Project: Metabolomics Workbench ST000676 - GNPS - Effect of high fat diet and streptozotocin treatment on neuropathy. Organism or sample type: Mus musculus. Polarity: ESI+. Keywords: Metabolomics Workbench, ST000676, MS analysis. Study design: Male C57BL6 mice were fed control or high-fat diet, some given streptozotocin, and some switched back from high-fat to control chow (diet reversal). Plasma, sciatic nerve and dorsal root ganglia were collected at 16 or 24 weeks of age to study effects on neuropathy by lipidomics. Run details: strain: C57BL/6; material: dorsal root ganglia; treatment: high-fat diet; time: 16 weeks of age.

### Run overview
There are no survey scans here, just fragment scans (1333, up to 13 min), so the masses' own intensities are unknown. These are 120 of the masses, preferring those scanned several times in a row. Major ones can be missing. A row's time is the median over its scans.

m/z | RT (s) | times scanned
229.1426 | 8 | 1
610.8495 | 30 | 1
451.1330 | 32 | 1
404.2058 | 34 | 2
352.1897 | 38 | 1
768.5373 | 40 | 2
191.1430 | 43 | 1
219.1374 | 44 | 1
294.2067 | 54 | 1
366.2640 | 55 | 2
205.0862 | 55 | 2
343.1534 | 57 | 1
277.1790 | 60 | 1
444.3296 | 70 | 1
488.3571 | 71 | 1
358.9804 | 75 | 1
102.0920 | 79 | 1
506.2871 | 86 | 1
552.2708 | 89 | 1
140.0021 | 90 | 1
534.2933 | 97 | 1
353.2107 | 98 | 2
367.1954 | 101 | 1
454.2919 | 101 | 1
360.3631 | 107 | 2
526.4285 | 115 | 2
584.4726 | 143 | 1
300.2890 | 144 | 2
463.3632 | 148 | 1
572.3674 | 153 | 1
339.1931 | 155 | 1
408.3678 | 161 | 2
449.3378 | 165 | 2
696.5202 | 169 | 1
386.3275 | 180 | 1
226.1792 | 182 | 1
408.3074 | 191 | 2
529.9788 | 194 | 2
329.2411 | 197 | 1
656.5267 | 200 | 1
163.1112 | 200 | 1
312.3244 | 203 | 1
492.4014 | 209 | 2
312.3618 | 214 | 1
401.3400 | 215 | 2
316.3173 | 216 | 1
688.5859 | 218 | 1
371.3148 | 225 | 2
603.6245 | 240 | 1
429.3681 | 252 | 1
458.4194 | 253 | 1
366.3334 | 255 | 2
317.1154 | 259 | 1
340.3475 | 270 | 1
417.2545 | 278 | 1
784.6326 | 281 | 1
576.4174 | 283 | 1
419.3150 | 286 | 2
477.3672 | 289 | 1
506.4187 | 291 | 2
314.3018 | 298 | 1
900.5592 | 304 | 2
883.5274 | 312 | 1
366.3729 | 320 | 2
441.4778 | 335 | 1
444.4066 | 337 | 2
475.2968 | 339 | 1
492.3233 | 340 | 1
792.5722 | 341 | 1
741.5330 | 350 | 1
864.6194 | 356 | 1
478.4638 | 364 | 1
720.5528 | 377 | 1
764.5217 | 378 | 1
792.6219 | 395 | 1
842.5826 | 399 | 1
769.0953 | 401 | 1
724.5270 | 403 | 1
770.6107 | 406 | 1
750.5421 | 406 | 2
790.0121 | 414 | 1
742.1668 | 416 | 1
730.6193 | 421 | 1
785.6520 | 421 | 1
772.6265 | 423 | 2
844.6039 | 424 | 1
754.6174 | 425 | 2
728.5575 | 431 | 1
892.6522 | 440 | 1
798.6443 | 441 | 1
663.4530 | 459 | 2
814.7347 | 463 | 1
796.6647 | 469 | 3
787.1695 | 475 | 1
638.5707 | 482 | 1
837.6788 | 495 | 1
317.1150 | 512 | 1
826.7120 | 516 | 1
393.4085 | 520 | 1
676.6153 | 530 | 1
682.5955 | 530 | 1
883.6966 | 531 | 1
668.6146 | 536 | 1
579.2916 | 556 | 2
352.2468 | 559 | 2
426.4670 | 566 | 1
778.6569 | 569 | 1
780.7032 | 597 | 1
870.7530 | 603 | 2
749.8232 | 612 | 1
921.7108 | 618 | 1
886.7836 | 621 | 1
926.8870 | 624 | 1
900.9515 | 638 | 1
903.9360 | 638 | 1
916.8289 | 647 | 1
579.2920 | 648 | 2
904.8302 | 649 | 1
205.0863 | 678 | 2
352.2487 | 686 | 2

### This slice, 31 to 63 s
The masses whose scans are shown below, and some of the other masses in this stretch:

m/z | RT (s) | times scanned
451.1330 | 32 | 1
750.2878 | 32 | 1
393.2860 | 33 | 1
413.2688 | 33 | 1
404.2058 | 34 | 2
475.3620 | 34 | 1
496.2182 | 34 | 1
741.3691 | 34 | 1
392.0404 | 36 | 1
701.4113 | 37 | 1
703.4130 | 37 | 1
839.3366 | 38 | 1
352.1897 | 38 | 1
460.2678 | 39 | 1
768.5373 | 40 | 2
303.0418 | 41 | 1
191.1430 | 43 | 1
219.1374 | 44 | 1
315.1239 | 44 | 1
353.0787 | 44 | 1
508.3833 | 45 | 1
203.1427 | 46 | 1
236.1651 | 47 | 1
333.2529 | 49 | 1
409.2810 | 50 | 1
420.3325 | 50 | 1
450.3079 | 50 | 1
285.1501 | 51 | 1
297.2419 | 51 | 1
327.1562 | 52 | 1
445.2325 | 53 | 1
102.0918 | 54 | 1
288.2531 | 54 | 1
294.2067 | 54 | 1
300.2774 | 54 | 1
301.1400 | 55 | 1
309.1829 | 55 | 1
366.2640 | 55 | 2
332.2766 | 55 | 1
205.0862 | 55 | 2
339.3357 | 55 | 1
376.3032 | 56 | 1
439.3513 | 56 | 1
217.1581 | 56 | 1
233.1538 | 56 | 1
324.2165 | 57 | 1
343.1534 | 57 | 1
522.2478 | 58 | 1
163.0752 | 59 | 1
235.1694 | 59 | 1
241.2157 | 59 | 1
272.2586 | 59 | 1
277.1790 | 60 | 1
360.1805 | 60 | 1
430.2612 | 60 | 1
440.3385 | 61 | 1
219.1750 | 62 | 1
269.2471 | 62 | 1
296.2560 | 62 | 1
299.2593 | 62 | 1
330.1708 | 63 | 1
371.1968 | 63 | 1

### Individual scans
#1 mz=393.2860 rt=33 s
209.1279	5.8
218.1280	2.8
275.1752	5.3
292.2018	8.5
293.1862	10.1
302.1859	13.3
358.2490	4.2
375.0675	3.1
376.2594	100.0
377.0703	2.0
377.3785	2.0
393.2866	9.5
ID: Composition C21H37N4O3+; not identified further. Confidence 0.97. Likely class: Benzene and substituted derivatives.
Fragment ions:
- 393.2866 = C21H37N4O3+ (precursor)
- 376.2594 = C21H34N3O3+ (loss of NH3)
- 358.2490 = C21H32N3O2+ (loss of H2O + NH3)
- 302.1859 = C19H26O3+•
- 293.1862 = C16H25N2O3+ (loss of C5H12N2)
- 292.2018 = C16H26N3O2+ (loss of C5H11NO)
- 275.1752 = C16H23N2O2+ (loss of C5H14N2O)
- 209.1279 = C11H17N2O2+ (loss of C10H20N2O)

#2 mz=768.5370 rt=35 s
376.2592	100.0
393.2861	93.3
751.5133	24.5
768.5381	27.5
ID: Tentatively CC(C)(C)C(=O)Nc1cc(NC(=O)C(C)(C)C)cc(NC(=O)C(C)(C)C)c1 (C21H33N3O3, [2M+NH4]+). This ion alone may not settle the call. Confidence 0.59.
Fragment ions:
- 768.5381 = C42H70N7O6+ (precursor)
- 751.5133 = C42H67N6O6+ (loss of NH3)
- 393.2861 = C21H37N4O3+
- 376.2592 = C21H34N3O3+

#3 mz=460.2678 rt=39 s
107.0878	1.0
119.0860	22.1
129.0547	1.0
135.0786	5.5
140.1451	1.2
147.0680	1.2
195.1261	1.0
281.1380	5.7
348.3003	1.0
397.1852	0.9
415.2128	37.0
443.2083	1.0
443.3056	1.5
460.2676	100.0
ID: Tentative composition C26H38NO6+. Confidence 0.59.
Fragment ions:
- 460.2676 = C26H38NO6+ (precursor)
- 415.2128 = C24H31O6+ (loss of C2H7N)
- 281.1380 = C15H21O5+ (loss of C11H17NO)
- 119.0860 = C9H11+

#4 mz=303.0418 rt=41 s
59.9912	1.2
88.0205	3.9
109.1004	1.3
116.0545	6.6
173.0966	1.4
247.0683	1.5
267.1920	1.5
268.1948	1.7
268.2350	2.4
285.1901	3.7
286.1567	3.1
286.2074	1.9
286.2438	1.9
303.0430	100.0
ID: No annotation.

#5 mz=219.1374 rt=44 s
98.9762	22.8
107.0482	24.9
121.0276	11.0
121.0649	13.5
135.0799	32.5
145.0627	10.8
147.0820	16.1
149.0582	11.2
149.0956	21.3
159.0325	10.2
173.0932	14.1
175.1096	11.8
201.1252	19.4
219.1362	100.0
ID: Unknown.

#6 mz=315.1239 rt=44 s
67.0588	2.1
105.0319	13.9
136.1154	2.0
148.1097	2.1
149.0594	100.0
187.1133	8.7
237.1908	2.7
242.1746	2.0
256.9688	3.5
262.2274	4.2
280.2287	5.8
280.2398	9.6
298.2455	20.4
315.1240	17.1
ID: Tentatively Diethylene glycol dibenzoate, O=C(OCCOCCOC(=O)c1ccccc1)c1ccccc1 (C18H18O5, [M+H]+). This scan alone may not settle the call. Confidence 0.52.
Ranked candidates for C18H18O5 [M+H]+:
- 0.52 Diethylene glycol dibenzoate, O=C(OCCOCCOC(=O)c1ccccc1)c1ccccc1
- 0.48 something else
Fragment ions:
- 315.1240 = C18H19O5+ (precursor)
- 149.0594 = C9H9O2+ (loss of C9H10O3)

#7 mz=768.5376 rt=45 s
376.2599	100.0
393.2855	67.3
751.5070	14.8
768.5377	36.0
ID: Tentative composition C42H70N7O6+. This ion alone may not settle the call. Confidence 0.60.
Fragment ions:
- 768.5377 = C42H70N7O6+ (precursor)
- 393.2855 = C21H37N4O3+
- 376.2599 = C21H34N3O3+

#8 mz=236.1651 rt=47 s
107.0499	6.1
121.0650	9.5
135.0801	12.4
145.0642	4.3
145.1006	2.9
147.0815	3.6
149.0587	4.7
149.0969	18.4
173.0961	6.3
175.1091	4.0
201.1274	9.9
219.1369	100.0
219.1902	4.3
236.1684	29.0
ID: Composition C14H22NO2+; not identified further. Confidence 0.99.
Fragment ions:
- 219.1369 = C14H19O2+ (loss of NH3)
- 201.1274 = C14H17O+ (loss of H2O + NH3)
- 173.0961 = C12H13O+
- 149.0969 = C10H13O+ (loss of C4H9NO)
- 135.0801 = C9H11O+ (loss of C5H11NO)
- 121.0650 = C8H9O+ (loss of C6H13NO)
- 107.0499 = C7H7O+ (loss of C7H15NO)

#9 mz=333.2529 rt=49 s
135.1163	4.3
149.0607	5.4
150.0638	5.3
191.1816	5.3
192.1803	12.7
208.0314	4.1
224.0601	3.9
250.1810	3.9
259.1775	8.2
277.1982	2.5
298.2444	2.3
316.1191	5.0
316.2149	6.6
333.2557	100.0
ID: Low-mass fragments fit 135.1163 C10H15+.

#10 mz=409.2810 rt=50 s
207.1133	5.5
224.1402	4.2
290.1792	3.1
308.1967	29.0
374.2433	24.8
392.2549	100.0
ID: Tentative composition C21H37N4O4+. Confidence 0.89.
Ranked candidates for C21H33N3O4 [M+NH4]+:
- 0.17 CC(C)(C)C(=O)Nc1cc(NC(=O)C(C)(C)C)c(O)c(NC(=O)C(C)(C)C)c1 (in silico)
- 0.83 something else
Fragment ions:
- 392.2549 = C21H34N3O4+ (loss of NH3)
- 374.2433 = C21H32N3O3+ (loss of H2O + NH3)
- 308.1967 = C16H26N3O3+ (loss of C5H11NO)
- 224.1402 = C11H18N3O2+ (loss of C10H19NO2)
- 207.1133 = C11H15N2O2+

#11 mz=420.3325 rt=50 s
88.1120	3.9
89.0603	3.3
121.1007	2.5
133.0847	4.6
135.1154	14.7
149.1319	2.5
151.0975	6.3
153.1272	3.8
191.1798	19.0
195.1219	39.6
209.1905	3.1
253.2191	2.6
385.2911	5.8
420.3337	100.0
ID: Ion C22H46NO6+, likely [M+NH4]+ of C22H42O6; structure open. Confidence 0.82.
Fragment ions:
- 420.3337 = C22H46NO6+ (precursor)
- 209.1905 = C14H25O+
- 195.1219 = C8H19O5+
- 191.1798 = C14H23+
- 153.1272 = C10H17O+
- 151.0975 = C6H15O4+
- 149.1319 = C11H17+
- 121.1007 = C9H13+

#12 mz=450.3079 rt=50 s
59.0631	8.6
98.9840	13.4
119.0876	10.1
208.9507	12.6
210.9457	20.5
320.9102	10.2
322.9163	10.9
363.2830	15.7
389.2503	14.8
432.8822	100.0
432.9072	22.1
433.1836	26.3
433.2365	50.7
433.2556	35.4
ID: Tentative composition C23H40N5O4+. This ion alone may not settle the call.

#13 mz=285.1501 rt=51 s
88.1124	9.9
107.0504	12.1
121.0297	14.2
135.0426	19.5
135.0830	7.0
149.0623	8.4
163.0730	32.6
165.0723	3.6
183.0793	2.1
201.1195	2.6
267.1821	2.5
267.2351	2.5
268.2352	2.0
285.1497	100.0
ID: Low-mass fragments fit 88.1124 C5H14N+.

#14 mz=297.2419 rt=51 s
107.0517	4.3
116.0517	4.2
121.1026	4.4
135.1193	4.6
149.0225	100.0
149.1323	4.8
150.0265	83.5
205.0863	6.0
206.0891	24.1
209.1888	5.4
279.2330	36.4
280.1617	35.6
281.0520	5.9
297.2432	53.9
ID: Composition C18H33O3+; not identified further. This ion alone may not settle the call.

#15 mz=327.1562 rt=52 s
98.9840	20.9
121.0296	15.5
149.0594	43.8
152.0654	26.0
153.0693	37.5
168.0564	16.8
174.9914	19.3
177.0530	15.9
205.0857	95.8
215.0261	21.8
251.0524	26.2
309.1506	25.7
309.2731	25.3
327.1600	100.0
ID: Tentative composition C18H24NaO4+. Confidence 0.56.
Fragment ions:
- 327.1600 = C18H24NaO4+ (precursor)
- 205.0857 = C12H13O3+ (loss of C6H11NaO)
- 177.0530 = C8H10NaO3+ (loss of C10H14O)
- 168.0564 = C12H8O+•
- 153.0693 = C12H9+
- 149.0594 = C9H9O2+ (loss of C9H15NaO2)

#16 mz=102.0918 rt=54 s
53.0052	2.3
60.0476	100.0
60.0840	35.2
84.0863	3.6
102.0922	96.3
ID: Tentative composition C5H12NO+.

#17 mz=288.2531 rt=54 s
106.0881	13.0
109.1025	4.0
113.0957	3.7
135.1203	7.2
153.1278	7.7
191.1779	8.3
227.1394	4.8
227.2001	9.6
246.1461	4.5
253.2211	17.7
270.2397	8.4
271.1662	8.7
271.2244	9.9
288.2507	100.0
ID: Unknown.

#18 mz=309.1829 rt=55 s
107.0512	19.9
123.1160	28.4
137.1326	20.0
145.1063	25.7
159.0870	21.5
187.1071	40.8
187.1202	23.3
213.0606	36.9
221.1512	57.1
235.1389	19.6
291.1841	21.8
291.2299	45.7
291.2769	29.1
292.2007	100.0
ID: Low-mass fragments fit 137.1326 C10H17+, 123.1160 C9H15+.

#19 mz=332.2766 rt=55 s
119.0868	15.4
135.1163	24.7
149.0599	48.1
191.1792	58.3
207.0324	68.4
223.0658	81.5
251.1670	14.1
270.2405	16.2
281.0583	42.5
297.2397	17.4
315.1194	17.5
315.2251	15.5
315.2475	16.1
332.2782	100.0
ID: Likely metal adduct ion. Confidence 0.95.

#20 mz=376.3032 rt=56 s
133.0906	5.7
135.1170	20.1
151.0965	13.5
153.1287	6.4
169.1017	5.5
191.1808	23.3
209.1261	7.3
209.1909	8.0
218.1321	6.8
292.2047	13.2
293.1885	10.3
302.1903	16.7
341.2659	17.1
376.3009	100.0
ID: Tentative composition C20H42NO5+. This scan alone may not settle the call.

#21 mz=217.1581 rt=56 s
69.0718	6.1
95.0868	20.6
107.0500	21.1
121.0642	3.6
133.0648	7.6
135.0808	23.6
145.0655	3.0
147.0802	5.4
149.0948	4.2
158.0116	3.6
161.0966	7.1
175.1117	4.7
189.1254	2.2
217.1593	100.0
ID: Composition C15H21O+; not identified further. Confidence 1.00.
Fragment ions:
- 217.1593 = C15H21O+ (precursor)
- 175.1117 = C12H15O+ (loss of C3H6)
- 161.0966 = C11H13O+ (loss of C4H8)
- 147.0802 = C10H11O+ (loss of C5H10)
- 145.0655 = C10H9O+ (loss of C5H12)
- 135.0808 = C9H11O+ (loss of C6H10)
- 133.0648 = C9H9O+ (loss of C6H12)
- 121.0642 = C8H9O+ (loss of C7H12)
- 107.0500 = C7H7O+ (loss of C8H14)

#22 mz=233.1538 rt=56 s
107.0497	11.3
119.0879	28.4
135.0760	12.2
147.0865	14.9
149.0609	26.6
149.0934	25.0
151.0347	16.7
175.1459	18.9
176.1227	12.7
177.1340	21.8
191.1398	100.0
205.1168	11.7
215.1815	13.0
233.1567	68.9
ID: Composition C15H21O2+; not identified further. This scan alone may not settle the call.

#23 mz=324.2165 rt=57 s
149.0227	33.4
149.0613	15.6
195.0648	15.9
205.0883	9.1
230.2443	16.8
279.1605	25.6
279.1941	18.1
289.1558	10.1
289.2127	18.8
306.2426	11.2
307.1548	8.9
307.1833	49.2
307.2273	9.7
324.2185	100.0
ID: Tentative composition C18H30NO4+. This scan alone may not settle the call.

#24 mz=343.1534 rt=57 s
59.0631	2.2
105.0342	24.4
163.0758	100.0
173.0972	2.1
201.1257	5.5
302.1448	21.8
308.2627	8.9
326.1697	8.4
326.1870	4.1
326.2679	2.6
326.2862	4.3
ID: Likely Di(propylene glycol) dibenzoate, CC(COCC(C)OC(=O)c1ccccc1)OC(=O)c1ccccc1 or a close isomer (C20H22O5, [M+H]+). This scan alone may not settle the call. Confidence 0.70.
Ranked candidates for C20H22O5 [M+H]+:
- 0.43 Di(propylene glycol) dibenzoate, CC(COCC(C)OC(=O)c1ccccc1)OC(=O)c1ccccc1
- 0.05 3-(3-benzoyloxypropoxy)propyl benzoate, O=C(OCCCOCCCOC(=O)c1ccccc1)c1ccccc1
- 0.03 2-(2-benzoyloxypropoxy)propyl benzoate, CC(COC(=O)c1ccccc1)OCC(C)OC(=O)c1ccccc1
- 0.49 something else
Fragment ions:
- 163.0758 = C10H11O2+ (loss of C10H12O3)
- 105.0342 = C7H5O+

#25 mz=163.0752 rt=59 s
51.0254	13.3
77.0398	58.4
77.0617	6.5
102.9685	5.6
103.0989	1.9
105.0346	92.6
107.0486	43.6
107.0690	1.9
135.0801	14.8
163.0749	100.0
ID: Composition C10H11O2+; not identified further. This scan alone may not settle the call.

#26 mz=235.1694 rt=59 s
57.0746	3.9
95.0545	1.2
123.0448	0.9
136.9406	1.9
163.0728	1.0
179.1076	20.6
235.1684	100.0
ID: [M+H]+ of C15H22O2; a weak lead is 3,5-Ditert-butyl-4-hydroxybenzaldehyde, CC(C)(C)c1cc(C=O)cc(C(C)(C)C)c1O or something close to it. Confidence 0.57.
Ranked candidates for C15H22O2 [M+H]+:
- 0.43 3,5-Ditert-butyl-4-hydroxybenzaldehyde, CC(C)(C)c1cc(C=O)cc(C(C)(C)C)c1O
- 0.06 3,5-Di-tert-butylsalicylaldehyde, CC(C)(C)c1cc(C=O)c(O)c(C(C)(C)C)c1
- 0.51 something else
Fragment ions:
- 235.1684 = C15H23O2+ (precursor)
- 179.1076 = C11H15O2+ (loss of C4H8)
- 123.0448 = C7H7O2+ (loss of C8H16)

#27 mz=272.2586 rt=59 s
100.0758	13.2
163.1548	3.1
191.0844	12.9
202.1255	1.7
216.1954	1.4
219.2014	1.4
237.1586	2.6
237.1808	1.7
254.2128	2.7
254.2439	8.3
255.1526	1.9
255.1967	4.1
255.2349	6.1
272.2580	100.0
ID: Composition C16H34NO2+; not identified further.

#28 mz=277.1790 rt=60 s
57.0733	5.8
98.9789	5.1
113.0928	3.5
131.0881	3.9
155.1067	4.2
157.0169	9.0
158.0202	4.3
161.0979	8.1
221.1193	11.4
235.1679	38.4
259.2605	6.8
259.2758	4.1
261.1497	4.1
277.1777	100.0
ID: Ranked ion formulas (unconfirmed): C17H25O3+, score 0.09.

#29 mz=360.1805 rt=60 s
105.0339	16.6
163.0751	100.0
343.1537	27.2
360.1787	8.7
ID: Elutes with scan 24, and the two masses fit one molecule, C20H22O5, as [M+H]+ there and [M+NH4]+ here. [M+NH4]+ of C20H22O5; a weak lead is Di(propylene glycol) dibenzoate, CC(COCC(C)OC(=O)c1ccccc1)OC(=O)c1ccccc1 or something close to it. Confidence 0.58.
Ranked candidates for C20H22O5 [M+NH4]+:
- 0.40 Di(propylene glycol) dibenzoate, CC(COCC(C)OC(=O)c1ccccc1)OC(=O)c1ccccc1
- 0.08 3-(3-benzoyloxypropoxy)propyl benzoate, O=C(OCCCOCCCOC(=O)c1ccccc1)c1ccccc1
- 0.04 2-(2-benzoyloxypropoxy)propyl benzoate, CC(COC(=O)c1ccccc1)OCC(C)OC(=O)c1ccccc1
- 0.03 2-(1-benzoyloxypropan-2-yloxy)propyl benzoate, CC(COC(=O)c1ccccc1)OC(C)COC(=O)c1ccccc1
- 0.45 something else
Fragment ions:
- 360.1787 = C20H26NO5+ (precursor)
- 343.1537 = C20H23O5+ (loss of NH3)
- 163.0751 = C10H11O2+ (loss of C10H15NO3)
- 105.0339 = C7H5O+

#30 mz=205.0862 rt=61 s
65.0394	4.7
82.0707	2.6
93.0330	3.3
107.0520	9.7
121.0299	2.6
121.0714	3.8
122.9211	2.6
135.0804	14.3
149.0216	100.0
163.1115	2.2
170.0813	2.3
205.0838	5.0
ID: Composition C12H13O3+; not identified further. This scan alone may not settle the call. Much of the strong signal is not assigned to this ion.

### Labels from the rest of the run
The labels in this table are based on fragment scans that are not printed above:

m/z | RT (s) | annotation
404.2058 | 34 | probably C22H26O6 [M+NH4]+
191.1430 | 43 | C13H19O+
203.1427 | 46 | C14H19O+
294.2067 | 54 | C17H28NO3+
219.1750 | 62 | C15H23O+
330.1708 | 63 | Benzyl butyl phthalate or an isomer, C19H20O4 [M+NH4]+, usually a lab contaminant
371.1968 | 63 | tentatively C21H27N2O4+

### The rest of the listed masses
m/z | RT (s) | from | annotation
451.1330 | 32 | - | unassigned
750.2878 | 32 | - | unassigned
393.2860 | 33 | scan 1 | C21H37N4O3+
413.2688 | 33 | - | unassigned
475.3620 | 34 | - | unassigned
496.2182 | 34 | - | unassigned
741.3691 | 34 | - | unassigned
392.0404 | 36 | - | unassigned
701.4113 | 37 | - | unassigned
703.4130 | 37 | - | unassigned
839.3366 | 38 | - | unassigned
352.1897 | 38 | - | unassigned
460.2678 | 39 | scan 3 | tentatively C26H38NO6+
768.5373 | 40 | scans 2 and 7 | tentatively CC(C)(C)C(=O)Nc1cc(NC(=O)C(C)(C)C)cc(NC(=O)C(C)(C)C)c1, C21H33N3O3 [2M+NH4]+, usually a lab contaminant
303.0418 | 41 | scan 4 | unassigned
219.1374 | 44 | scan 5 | unassigned
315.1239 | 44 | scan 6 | tentatively Diethylene glycol dibenzoate, C18H18O5 [M+H]+, usually a lab contaminant
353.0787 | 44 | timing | probably [M+K]+ of the molecule that gives 315.1239 (tentatively Diethylene glycol dibenzoate), usually a lab contaminant
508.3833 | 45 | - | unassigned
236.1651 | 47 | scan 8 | C14H22NO2+
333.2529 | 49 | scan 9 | unassigned
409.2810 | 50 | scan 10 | tentatively C21H37N4O4+
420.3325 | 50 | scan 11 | probably C22H42O6 [M+NH4]+
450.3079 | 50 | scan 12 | tentatively C23H40N5O4+
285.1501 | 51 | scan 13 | unassigned
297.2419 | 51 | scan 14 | probably C18H33O3+
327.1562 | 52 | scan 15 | tentatively C18H24NaO4+
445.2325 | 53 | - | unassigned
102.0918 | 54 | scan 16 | tentatively C5H12NO+
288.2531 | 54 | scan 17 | unassigned
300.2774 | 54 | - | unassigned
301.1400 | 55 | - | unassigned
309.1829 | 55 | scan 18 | unassigned
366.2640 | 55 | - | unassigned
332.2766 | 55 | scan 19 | probably a metal adduct ion
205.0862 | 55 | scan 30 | probably C12H13O3+ (the spectrum may be mixed)
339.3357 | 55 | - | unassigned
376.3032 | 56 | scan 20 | tentatively C20H42NO5+
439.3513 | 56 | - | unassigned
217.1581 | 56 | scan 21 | C15H21O+
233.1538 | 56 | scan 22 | probably C15H21O2+
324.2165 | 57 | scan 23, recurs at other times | tentatively C18H30NO4+ (perhaps background, or a peak's tail)
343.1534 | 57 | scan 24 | likely Di(propylene glycol) dibenzoate or an isomer, C20H22O5 [M+H]+, usually a lab contaminant
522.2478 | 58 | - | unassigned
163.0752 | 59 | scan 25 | probably C10H11O2+
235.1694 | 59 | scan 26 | tentatively 3,5-Ditert-butyl-4-hydroxybenzaldehyde or an isomer, C15H22O2 [M+H]+, usually a lab contaminant
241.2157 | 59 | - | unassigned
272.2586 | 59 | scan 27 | probably C16H34NO2+
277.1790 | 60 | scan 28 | unassigned
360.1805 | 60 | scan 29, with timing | probably [M+NH4]+ of the molecule that gives 343.1534 (likely Di(propylene glycol) dibenzoate or an isomer), usually a lab contaminant
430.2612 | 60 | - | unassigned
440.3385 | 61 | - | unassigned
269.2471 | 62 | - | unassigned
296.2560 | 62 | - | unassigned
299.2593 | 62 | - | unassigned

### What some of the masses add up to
- At 44 s, 2 masses probably come from one molecule, tentatively Diethylene glycol dibenzoate (C18H18O5), usually a lab contaminant: 315.1239 [M+H]+ and 353.0787 [M+K]+.
- At 57 s, 2 masses probably come from one molecule, likely Di(propylene glycol) dibenzoate or an isomer (C20H22O5), usually a lab contaminant: 343.1534 [M+H]+ and 360.1805 [M+NH4]+.